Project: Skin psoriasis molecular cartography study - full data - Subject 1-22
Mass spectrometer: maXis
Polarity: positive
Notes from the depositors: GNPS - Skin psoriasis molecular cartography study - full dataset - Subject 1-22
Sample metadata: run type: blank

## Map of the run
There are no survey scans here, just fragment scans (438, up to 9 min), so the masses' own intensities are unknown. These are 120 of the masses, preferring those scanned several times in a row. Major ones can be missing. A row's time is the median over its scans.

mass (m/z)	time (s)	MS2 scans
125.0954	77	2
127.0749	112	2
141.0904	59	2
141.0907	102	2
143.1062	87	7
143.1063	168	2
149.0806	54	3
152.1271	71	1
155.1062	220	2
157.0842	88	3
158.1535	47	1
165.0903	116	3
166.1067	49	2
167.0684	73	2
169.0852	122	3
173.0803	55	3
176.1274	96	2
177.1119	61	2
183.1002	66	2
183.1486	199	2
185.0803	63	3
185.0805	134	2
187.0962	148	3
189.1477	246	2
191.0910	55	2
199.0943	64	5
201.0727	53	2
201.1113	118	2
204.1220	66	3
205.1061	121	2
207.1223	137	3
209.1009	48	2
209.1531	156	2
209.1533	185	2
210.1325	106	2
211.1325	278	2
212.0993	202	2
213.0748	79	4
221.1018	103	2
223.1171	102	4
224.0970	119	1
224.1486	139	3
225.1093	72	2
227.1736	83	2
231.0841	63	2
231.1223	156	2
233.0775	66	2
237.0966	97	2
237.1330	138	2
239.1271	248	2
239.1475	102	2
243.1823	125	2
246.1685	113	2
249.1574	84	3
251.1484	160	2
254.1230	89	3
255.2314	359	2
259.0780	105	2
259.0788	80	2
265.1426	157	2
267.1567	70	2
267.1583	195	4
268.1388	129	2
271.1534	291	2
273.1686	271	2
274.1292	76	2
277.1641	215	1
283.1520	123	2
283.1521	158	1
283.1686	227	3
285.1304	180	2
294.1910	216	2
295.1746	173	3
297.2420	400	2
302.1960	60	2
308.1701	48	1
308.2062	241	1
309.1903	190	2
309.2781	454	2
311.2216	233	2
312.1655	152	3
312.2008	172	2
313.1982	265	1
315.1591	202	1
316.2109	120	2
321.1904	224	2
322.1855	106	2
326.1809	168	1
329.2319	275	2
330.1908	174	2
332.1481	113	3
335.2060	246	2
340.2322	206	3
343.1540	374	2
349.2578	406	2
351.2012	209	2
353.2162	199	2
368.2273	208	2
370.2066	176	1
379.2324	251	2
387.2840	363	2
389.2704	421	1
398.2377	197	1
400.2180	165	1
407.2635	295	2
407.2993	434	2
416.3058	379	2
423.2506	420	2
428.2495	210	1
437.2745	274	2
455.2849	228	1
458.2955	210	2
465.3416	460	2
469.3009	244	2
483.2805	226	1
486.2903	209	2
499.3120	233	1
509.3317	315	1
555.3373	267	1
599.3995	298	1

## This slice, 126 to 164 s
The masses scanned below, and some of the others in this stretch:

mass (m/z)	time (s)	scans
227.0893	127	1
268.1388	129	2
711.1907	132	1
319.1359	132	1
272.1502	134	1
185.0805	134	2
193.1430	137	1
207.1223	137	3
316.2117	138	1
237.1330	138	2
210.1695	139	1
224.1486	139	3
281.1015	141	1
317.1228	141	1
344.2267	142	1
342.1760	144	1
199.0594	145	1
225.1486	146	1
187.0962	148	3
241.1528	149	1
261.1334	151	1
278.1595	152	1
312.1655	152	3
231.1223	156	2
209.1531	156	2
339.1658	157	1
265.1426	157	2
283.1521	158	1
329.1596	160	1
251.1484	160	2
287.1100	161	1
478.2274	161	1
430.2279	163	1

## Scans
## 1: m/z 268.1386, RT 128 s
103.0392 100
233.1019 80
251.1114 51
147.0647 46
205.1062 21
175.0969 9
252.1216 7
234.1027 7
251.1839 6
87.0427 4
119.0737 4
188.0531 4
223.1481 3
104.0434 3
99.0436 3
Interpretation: C10H22NO7+; most likely C10H18O7 as [M+NH4]+. No structure assigned. (p = 0.97). Class: Carboxylic acids and derivatives.
Peak formulas, by exact mass:
  251.1114: C10H19O7+
  233.1019: C10H17O6+
  205.1062: C9H17O5+
  175.0969: C8H15O4+
  147.0647: C6H11O4+
  103.0392: C4H7O3+
  87.0427: C4H7O2+

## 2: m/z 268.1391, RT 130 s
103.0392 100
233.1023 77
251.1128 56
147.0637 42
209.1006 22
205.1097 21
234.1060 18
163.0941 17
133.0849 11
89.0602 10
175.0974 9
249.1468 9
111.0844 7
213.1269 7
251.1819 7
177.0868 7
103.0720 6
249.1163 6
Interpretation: C10H22NO7+; most likely C10H18O7 as [M+NH4]+. No structure assigned. (p = 0.93). Class: Carboxylic acids and derivatives. This scan alone may not settle the call.
Peak formulas, by exact mass:
  251.1128: C10H19O7+
  233.1023: C10H17O6+
  209.1006: C8H17O6+
  175.0974: C8H15O4+
  147.0637: C6H11O4+
  133.0849: C6H13O3+
  103.0392: C4H7O3+
  89.0602: C4H9O2+

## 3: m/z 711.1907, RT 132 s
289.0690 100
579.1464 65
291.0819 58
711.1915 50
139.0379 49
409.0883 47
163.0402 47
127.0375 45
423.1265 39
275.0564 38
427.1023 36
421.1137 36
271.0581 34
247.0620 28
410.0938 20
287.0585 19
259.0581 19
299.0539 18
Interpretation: C35H35O16+; most likely C35H34O16 as [M+H]+. No structure assigned. (p = 0.96). Class: Flavonoids.
Possible structures for C35H34O16 [M+H]+ (probability):
  Oc1cc(O)c2c(c1)OC(c1ccc(O)c(O)c1)C(OC1OCC(O)C(O)C1O)C2c1c(O)cc(O)c2c1OC(c1ccc(O)c(O)c1)C(O)C2 (in silico) (9%)
  Oc1cc(O)c2c(c1)OC(c1ccc(O)c(O)c1)C(O)C2c1c(OC2OCC(O)C(O)C2O)cc(O)c2c1OC(c1ccc(O)c(O)c1)C(O)C2 (7%)
  not listed (84%)
Peak formulas, by exact mass:
  711.1915: C35H35O16+ (precursor)
  579.1464: C30H27O12+
  427.1023: C22H19O9+
  423.1265: C20H23O10+
  421.1137: C20H21O10+
  409.0883: C22H17O8+
  299.0539: C16H11O6+
  289.0690: C15H13O6+
  287.0585: C8H15O11+
  275.0564: C14H11O6+
  271.0581: C15H11O5+
  259.0581: C14H11O5+
  139.0379: C7H7O3+
  127.0375: C6H7O3+

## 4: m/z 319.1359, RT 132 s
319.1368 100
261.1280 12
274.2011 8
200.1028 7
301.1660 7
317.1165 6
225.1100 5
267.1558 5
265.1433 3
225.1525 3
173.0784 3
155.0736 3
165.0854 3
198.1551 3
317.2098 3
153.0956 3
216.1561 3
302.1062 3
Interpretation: Neutral losses: C6H10O4 to 173.0784. Formula: undetermined. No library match.

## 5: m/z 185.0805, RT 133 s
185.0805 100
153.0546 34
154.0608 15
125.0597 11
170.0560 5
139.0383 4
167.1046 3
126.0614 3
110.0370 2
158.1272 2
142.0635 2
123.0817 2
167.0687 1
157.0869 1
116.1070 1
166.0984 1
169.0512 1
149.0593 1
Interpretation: [M+H]+ of C9H12O4. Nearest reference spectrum 3,4,5-Trimethoxyphenol, COc1cc(O)cc(OC)c1OC; the fit is partial, so an isomer is as likely. Compound class: Benzenoids / Phenols.
Peak formulas, by exact mass:
  185.0805: C9H13O4+ (precursor)
  170.0560: C8H10O4+•
  153.0546: C8H9O3+
  139.0383: C7H7O3+
  125.0597: C7H9O2+

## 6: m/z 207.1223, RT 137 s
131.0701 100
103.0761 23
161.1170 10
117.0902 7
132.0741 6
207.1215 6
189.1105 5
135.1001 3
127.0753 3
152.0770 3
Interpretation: The ion is C9H19O5+. (p = 1.00).
Peak formulas, by exact mass:
  207.1215: C9H19O5+ (precursor)
  189.1105: C9H17O4+
  161.1170: C8H17O3+
  131.0701: C6H11O3+
  117.0902: C6H13O2+
  103.0761: C5H11O2+

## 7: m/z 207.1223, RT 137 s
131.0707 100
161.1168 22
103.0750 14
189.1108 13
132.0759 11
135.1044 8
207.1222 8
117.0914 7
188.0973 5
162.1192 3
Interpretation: C9H19O5+; most likely C9H18O5 as [M+H]+. No structure assigned. (p = 0.95).
Possible structures for C9H18O5 [M+H]+ (probability):
  2-(2-hydroxypropoxy)propyl 2-hydroxypropanoate, CC(O)COC(C)COC(=O)C(C)O (16%)
  CC(O)COCC(C)OC(=O)C(C)O (in silico) (3%)
  CC(O)COC(C)COC(C)C(=O)O (in silico) (3%)
  not listed (78%)
Peak formulas, by exact mass:
  207.1222: C9H19O5+ (precursor)
  189.1108: C9H17O4+
  161.1168: C8H17O3+
  131.0707: C6H11O3+
  117.0914: C6H13O2+
  103.0750: C5H11O2+

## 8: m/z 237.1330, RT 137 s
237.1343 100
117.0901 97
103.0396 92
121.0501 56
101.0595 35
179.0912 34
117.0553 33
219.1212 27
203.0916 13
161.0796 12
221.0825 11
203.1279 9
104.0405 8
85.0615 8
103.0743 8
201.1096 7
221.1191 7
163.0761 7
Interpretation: The ion is C10H21O6+. (p = 1.00).
Peak formulas, by exact mass:
  237.1343: C10H21O6+ (precursor)
  219.1212: C10H19O5+
  203.0916: C9H15O5+
  179.0912: C7H15O5+
  161.0796: C7H13O4+
  121.0501: C4H9O4+
  117.0901: C6H13O2+
  117.0553: C5H9O3+
  103.0743: C5H11O2+
  103.0396: C4H7O3+
  101.0595: C5H9O2+

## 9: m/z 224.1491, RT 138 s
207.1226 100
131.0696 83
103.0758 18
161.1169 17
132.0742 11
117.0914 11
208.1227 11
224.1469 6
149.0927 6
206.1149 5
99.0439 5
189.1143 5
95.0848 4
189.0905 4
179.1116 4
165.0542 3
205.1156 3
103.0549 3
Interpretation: Elutes with scan 7, and together they fit one molecule, C9H18O5, as [M+H]+ there and [M+NH4]+ here. The ion is then C9H22NO5+.
Peak formulas, by exact mass:
  224.1469: C9H22NO5+ (precursor)
  207.1226: C9H19O5+
  161.1169: C8H17O3+
  131.0696: C6H11O3+
  117.0914: C6H13O2+
  103.0758: C5H11O2+
  99.0439: C5H7O2+
  95.0848: C7H11+

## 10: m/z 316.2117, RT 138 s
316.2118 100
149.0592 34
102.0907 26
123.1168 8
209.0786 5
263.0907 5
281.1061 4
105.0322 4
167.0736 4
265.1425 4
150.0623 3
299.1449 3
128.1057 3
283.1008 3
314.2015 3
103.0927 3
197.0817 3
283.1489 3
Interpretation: Best ion formula, uncertain: C16H30NO5+. This scan alone may not settle the call. (p = 0.81).
Possible structures for C16H26O5 [M+NH4]+ (probability):
  13,14-dihydro-15-keto-tetranor Prostaglandin D2, CCCCCC(=O)CCC1C(=O)CC(O)C1CCC(=O)O (11%)
  CCCCCC(=O)CCC1C(O)CC(=O)C1CCC(=O)O (8%)
  not listed (81%)
Peak formulas, by exact mass:
  316.2118: C16H30NO5+ (precursor)
  149.0592: C9H9O2+
  128.1057: C7H14NO+
  123.1168: C9H15+
  105.0322: C7H5O+
  102.0907: C5H12NO+

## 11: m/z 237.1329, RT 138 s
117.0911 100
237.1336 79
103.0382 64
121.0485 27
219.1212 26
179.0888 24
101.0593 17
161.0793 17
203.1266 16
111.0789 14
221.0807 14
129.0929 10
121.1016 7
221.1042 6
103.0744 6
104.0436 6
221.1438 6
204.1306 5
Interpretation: C10H21O6+; most likely C10H20O6 as [M+H]+. No structure assigned. (p = 0.95).
Peak formulas, by exact mass:
  237.1336: C10H21O6+ (precursor)
  219.1212: C10H19O5+
  161.0793: C7H13O4+
  121.1016: C9H13+
  121.0485: C4H9O4+
  117.0911: C6H13O2+
  103.0744: C5H11O2+
  103.0382: C4H7O3+
  101.0593: C5H9O2+

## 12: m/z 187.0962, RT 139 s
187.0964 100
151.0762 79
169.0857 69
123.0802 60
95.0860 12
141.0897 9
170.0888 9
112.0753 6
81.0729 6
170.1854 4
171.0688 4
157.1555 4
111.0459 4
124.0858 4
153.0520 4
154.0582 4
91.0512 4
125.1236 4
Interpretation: C9H15O4+; most likely C9H14O4 as [M+H]+. No structure assigned. (p = 0.83).
Peak formulas, by exact mass:
  187.0964: C9H15O4+ (precursor)
  169.0857: C9H13O3+
  151.0762: C9H11O2+
  141.0897: C8H13O2+
  123.0802: C8H11O+
  95.0860: C7H11+

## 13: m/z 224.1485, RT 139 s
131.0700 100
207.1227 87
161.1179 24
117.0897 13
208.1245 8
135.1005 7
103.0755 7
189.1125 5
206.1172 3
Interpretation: Elutes with scan 7, and together they fit one molecule, C9H18O5, as [M+H]+ there and [M+NH4]+ here. The ion is then C9H22NO5+.
Peak formulas, by exact mass:
  207.1227: C9H19O5+
  189.1125: C9H17O4+
  161.1179: C8H17O3+
  135.1005: C6H15O3+
  131.0700: C6H11O3+
  117.0897: C6H13O2+
  103.0755: C5H11O2+

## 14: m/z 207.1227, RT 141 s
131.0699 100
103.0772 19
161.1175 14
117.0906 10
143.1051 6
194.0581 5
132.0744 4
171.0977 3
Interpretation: C9H19O5+; most likely C9H18O5 as [M+H]+. No structure assigned. (p = 0.96).
Possible structures for C9H18O5 [M+H]+ (probability):
  2-(2-hydroxypropoxy)propyl 2-hydroxypropanoate, CC(O)COC(C)COC(=O)C(C)O (16%)
  CC(O)COCC(C)OC(=O)C(C)O (in silico) (3%)
  CC(O)COC(C)COC(C)C(=O)O (in silico) (3%)
  not listed (78%)
Peak formulas, by exact mass:
  161.1175: C8H17O3+
  143.1051: C8H15O2+
  131.0699: C6H11O3+
  117.0906: C6H13O2+

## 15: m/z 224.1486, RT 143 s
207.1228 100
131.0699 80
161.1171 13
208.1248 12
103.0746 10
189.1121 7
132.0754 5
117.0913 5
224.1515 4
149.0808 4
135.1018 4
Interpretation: Appears at about the same time as scan 7, and the two masses fit one molecule, C9H18O5, as [M+H]+ there and [M+NH4]+ here. The ion is then C9H22NO5+.
Peak formulas, by exact mass:
  207.1228: C9H19O5+
  189.1121: C9H17O4+
  161.1171: C8H17O3+
  131.0699: C6H11O3+
  117.0913: C6H13O2+
  103.0746: C5H11O2+

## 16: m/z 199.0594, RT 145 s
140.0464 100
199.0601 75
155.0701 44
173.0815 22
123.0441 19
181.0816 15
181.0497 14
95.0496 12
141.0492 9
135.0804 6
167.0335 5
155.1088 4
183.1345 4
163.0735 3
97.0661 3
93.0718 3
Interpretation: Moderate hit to Syringic acid, COc1cc(C(=O)O)cc(OC)c1O; C9H10O5 as [M+H]+. The formula is firmer than the structure. Compound class: Benzene and substituted derivatives.
Peak formulas, by exact mass:
  199.0601: C9H11O5+ (precursor)
  181.0497: C9H9O4+
  167.0335: C8H7O4+
  155.0701: C8H11O3+
  140.0464: C7H8O3+•
  123.0441: C7H7O2+
  95.0496: C6H7O+

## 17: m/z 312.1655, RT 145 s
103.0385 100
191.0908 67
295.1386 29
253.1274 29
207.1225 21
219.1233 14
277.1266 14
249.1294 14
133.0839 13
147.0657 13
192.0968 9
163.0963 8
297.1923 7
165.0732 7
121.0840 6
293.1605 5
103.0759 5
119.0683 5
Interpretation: C12H26NO8+; most likely C12H22O8 as [M+NH4]+. No structure assigned. (p = 0.90). Class: Carboxylic acids and derivatives.
Possible structures for C12H22O8 [M+NH4]+ (probability):
  O=CCOCCOCCOCCOCCOCC(=O)O (30%)
  CC(=O)OCCOCCOCCOCCOCC(=O)O (7%)
  not listed (63%)
Peak formulas, by exact mass:
  295.1386: C12H23O8+
  277.1266: C12H21O7+
  253.1274: C10H21O7+
  219.1233: C10H19O5+
  207.1225: C9H19O5+
  191.0908: C8H15O5+
  163.0963: C7H15O4+
  147.0657: C6H11O4+
  103.0759: C5H11O2+
  103.0385: C4H7O3+

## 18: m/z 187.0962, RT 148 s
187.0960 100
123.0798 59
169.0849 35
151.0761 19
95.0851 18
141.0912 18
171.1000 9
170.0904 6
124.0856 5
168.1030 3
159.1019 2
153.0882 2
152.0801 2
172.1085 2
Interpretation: C9H15O4+; most likely C9H14O4 as [M+H]+. No structure assigned. (p = 0.91).
Peak formulas, by exact mass:
  187.0960: C9H15O4+ (precursor)
  169.0849: C9H13O3+
  159.1019: C8H15O3+
  151.0761: C9H11O2+
  141.0912: C8H13O2+
  123.0798: C8H11O+
  95.0851: C7H11+

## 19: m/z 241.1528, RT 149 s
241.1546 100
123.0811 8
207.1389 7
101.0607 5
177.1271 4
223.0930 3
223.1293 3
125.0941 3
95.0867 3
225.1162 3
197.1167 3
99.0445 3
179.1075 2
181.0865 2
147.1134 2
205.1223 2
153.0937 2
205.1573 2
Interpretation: Fragments with one fitting formula: 101.0607 C5H9O2+. Formula: undetermined. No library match.

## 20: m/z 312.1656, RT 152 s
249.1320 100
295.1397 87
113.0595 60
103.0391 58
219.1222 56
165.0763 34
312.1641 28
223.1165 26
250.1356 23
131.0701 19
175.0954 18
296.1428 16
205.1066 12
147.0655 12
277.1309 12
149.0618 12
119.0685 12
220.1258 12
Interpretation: C12H26NO8+; most likely C12H22O8 as [M+NH4]+. No structure assigned. This scan alone may not settle the call. (p = 0.82).
Possible structures for C12H22O8 [M+NH4]+ (probability):
  O=CCOCCOCCOCCOCCOCC(=O)O (24%)
  CC(=O)OCCOCCOCCOCCOCC(=O)O (5%)
  not listed (71%)
Peak formulas, by exact mass:
  312.1641: C12H26NO8+ (precursor)
  295.1397: C12H23O8+
  249.1320: C11H21O6+
  223.1165: C9H19O6+
  219.1222: C10H19O5+
  205.1066: C9H17O5+
  175.0954: C8H15O4+
  165.0763: C6H13O5+
  147.0655: C6H11O4+
  131.0701: C6H11O3+
  113.0595: C6H9O2+
  103.0391: C4H7O3+

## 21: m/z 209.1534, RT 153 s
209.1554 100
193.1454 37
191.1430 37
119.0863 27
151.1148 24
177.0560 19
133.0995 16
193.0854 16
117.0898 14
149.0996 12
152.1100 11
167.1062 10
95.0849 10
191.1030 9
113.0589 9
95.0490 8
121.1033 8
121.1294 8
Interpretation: Neutral losses: H2O to 191.1430, C3H6 to 167.1062. Fragments with one fitting formula: 119.0863 C9H11+, 95.0849 C7H11+. Formula: undetermined. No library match.

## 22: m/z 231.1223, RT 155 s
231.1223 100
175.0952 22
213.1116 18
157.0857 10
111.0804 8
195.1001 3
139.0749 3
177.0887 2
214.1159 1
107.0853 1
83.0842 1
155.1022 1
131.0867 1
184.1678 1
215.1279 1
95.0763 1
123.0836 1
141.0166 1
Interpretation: The ion is C11H19O5+. (p = 1.00).
Peak formulas, by exact mass:
  231.1223: C11H19O5+ (precursor)
  213.1116: C11H17O4+
  195.1001: C11H15O3+
  175.0952: C8H15O4+
  157.0857: C8H13O3+
  139.0749: C8H11O2+
  111.0804: C7H11O+
  107.0853: C8H11+
  83.0842: C6H11+

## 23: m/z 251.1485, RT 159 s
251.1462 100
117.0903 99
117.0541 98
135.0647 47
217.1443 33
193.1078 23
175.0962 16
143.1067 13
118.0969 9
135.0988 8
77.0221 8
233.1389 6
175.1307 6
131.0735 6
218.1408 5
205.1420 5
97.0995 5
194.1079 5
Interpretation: C11H23O6+; most likely C11H22O6 as [M+H]+. No structure assigned. (p = 0.95).
Peak formulas, by exact mass:
  251.1462: C11H23O6+ (precursor)
  233.1389: C11H21O5+
  205.1420: C10H21O4+
  193.1078: C8H17O5+
  175.0962: C8H15O4+
  143.1067: C8H15O2+
  135.0647: C5H11O4+
  117.0903: C6H13O2+
  117.0541: C5H9O3+
  77.0221: C2H5O3+

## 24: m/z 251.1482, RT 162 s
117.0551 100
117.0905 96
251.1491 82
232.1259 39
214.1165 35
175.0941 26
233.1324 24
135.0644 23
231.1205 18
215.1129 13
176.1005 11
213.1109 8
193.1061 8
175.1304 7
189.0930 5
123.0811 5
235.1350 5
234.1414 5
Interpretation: C11H23O6+; most likely C11H22O6 as [M+H]+. No structure assigned. (p = 0.93).
Peak formulas, by exact mass:
  251.1491: C11H23O6+ (precursor)
  193.1061: C8H17O5+
  135.0644: C5H11O4+
  123.0811: C8H11O+
  117.0905: C6H13O2+
  117.0551: C5H9O3+

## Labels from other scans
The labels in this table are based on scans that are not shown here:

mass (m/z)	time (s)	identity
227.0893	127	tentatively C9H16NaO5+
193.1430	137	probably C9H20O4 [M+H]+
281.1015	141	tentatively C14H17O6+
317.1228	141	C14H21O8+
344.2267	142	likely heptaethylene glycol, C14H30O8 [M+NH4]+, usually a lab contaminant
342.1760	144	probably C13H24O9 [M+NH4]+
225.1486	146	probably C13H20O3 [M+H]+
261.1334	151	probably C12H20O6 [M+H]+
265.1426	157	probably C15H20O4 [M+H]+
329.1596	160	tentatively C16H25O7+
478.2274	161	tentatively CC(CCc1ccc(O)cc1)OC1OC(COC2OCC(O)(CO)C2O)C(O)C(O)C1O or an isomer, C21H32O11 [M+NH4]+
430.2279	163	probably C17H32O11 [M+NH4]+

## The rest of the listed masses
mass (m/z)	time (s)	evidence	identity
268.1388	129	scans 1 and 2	probably C10H18O7 [M+NH4]+
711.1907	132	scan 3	probably C35H34O16 [M+H]+
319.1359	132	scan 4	unknown
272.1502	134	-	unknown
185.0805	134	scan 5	tentatively 3,4,5-Trimethoxyphenol or an isomer, C9H12O4 [M+H]+
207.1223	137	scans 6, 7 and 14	probably C9H18O5 [M+H]+
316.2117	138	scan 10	tentatively C16H30NO5+
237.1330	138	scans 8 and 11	probably C10H20O6 [M+H]+
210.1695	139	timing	probably [M+NH4]+ of the molecule that gives 193.1430 (C9H20O4)
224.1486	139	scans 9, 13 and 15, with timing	probably [M+NH4]+ of the molecule that gives 207.1223 (C9H18O5)
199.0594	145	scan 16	tentatively Syringic acid or an isomer, C9H10O5 [M+H]+
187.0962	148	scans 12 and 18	probably C9H14O4 [M+H]+
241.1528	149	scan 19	unknown
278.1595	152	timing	probably [M+NH4]+ of the molecule that gives 261.1334 (C12H20O6)
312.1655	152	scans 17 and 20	probably C12H22O8 [M+NH4]+
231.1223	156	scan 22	C11H19O5+
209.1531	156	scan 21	unknown
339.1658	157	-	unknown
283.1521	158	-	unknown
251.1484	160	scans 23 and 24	probably C11H22O6 [M+H]+
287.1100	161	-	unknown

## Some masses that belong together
- At 137 s, 2 masses probably come from one molecule, C9H20O4: 193.1430 [M+H]+ and 210.1695 [M+NH4]+.
- At 137 s, 2 masses probably come from one molecule, C9H18O5: 207.1223 [M+H]+ and 224.1486 [M+NH4]+.
- At 151 s, 2 masses probably come from one molecule, C12H20O6: 261.1334 [M+H]+ and 278.1595 [M+NH4]+.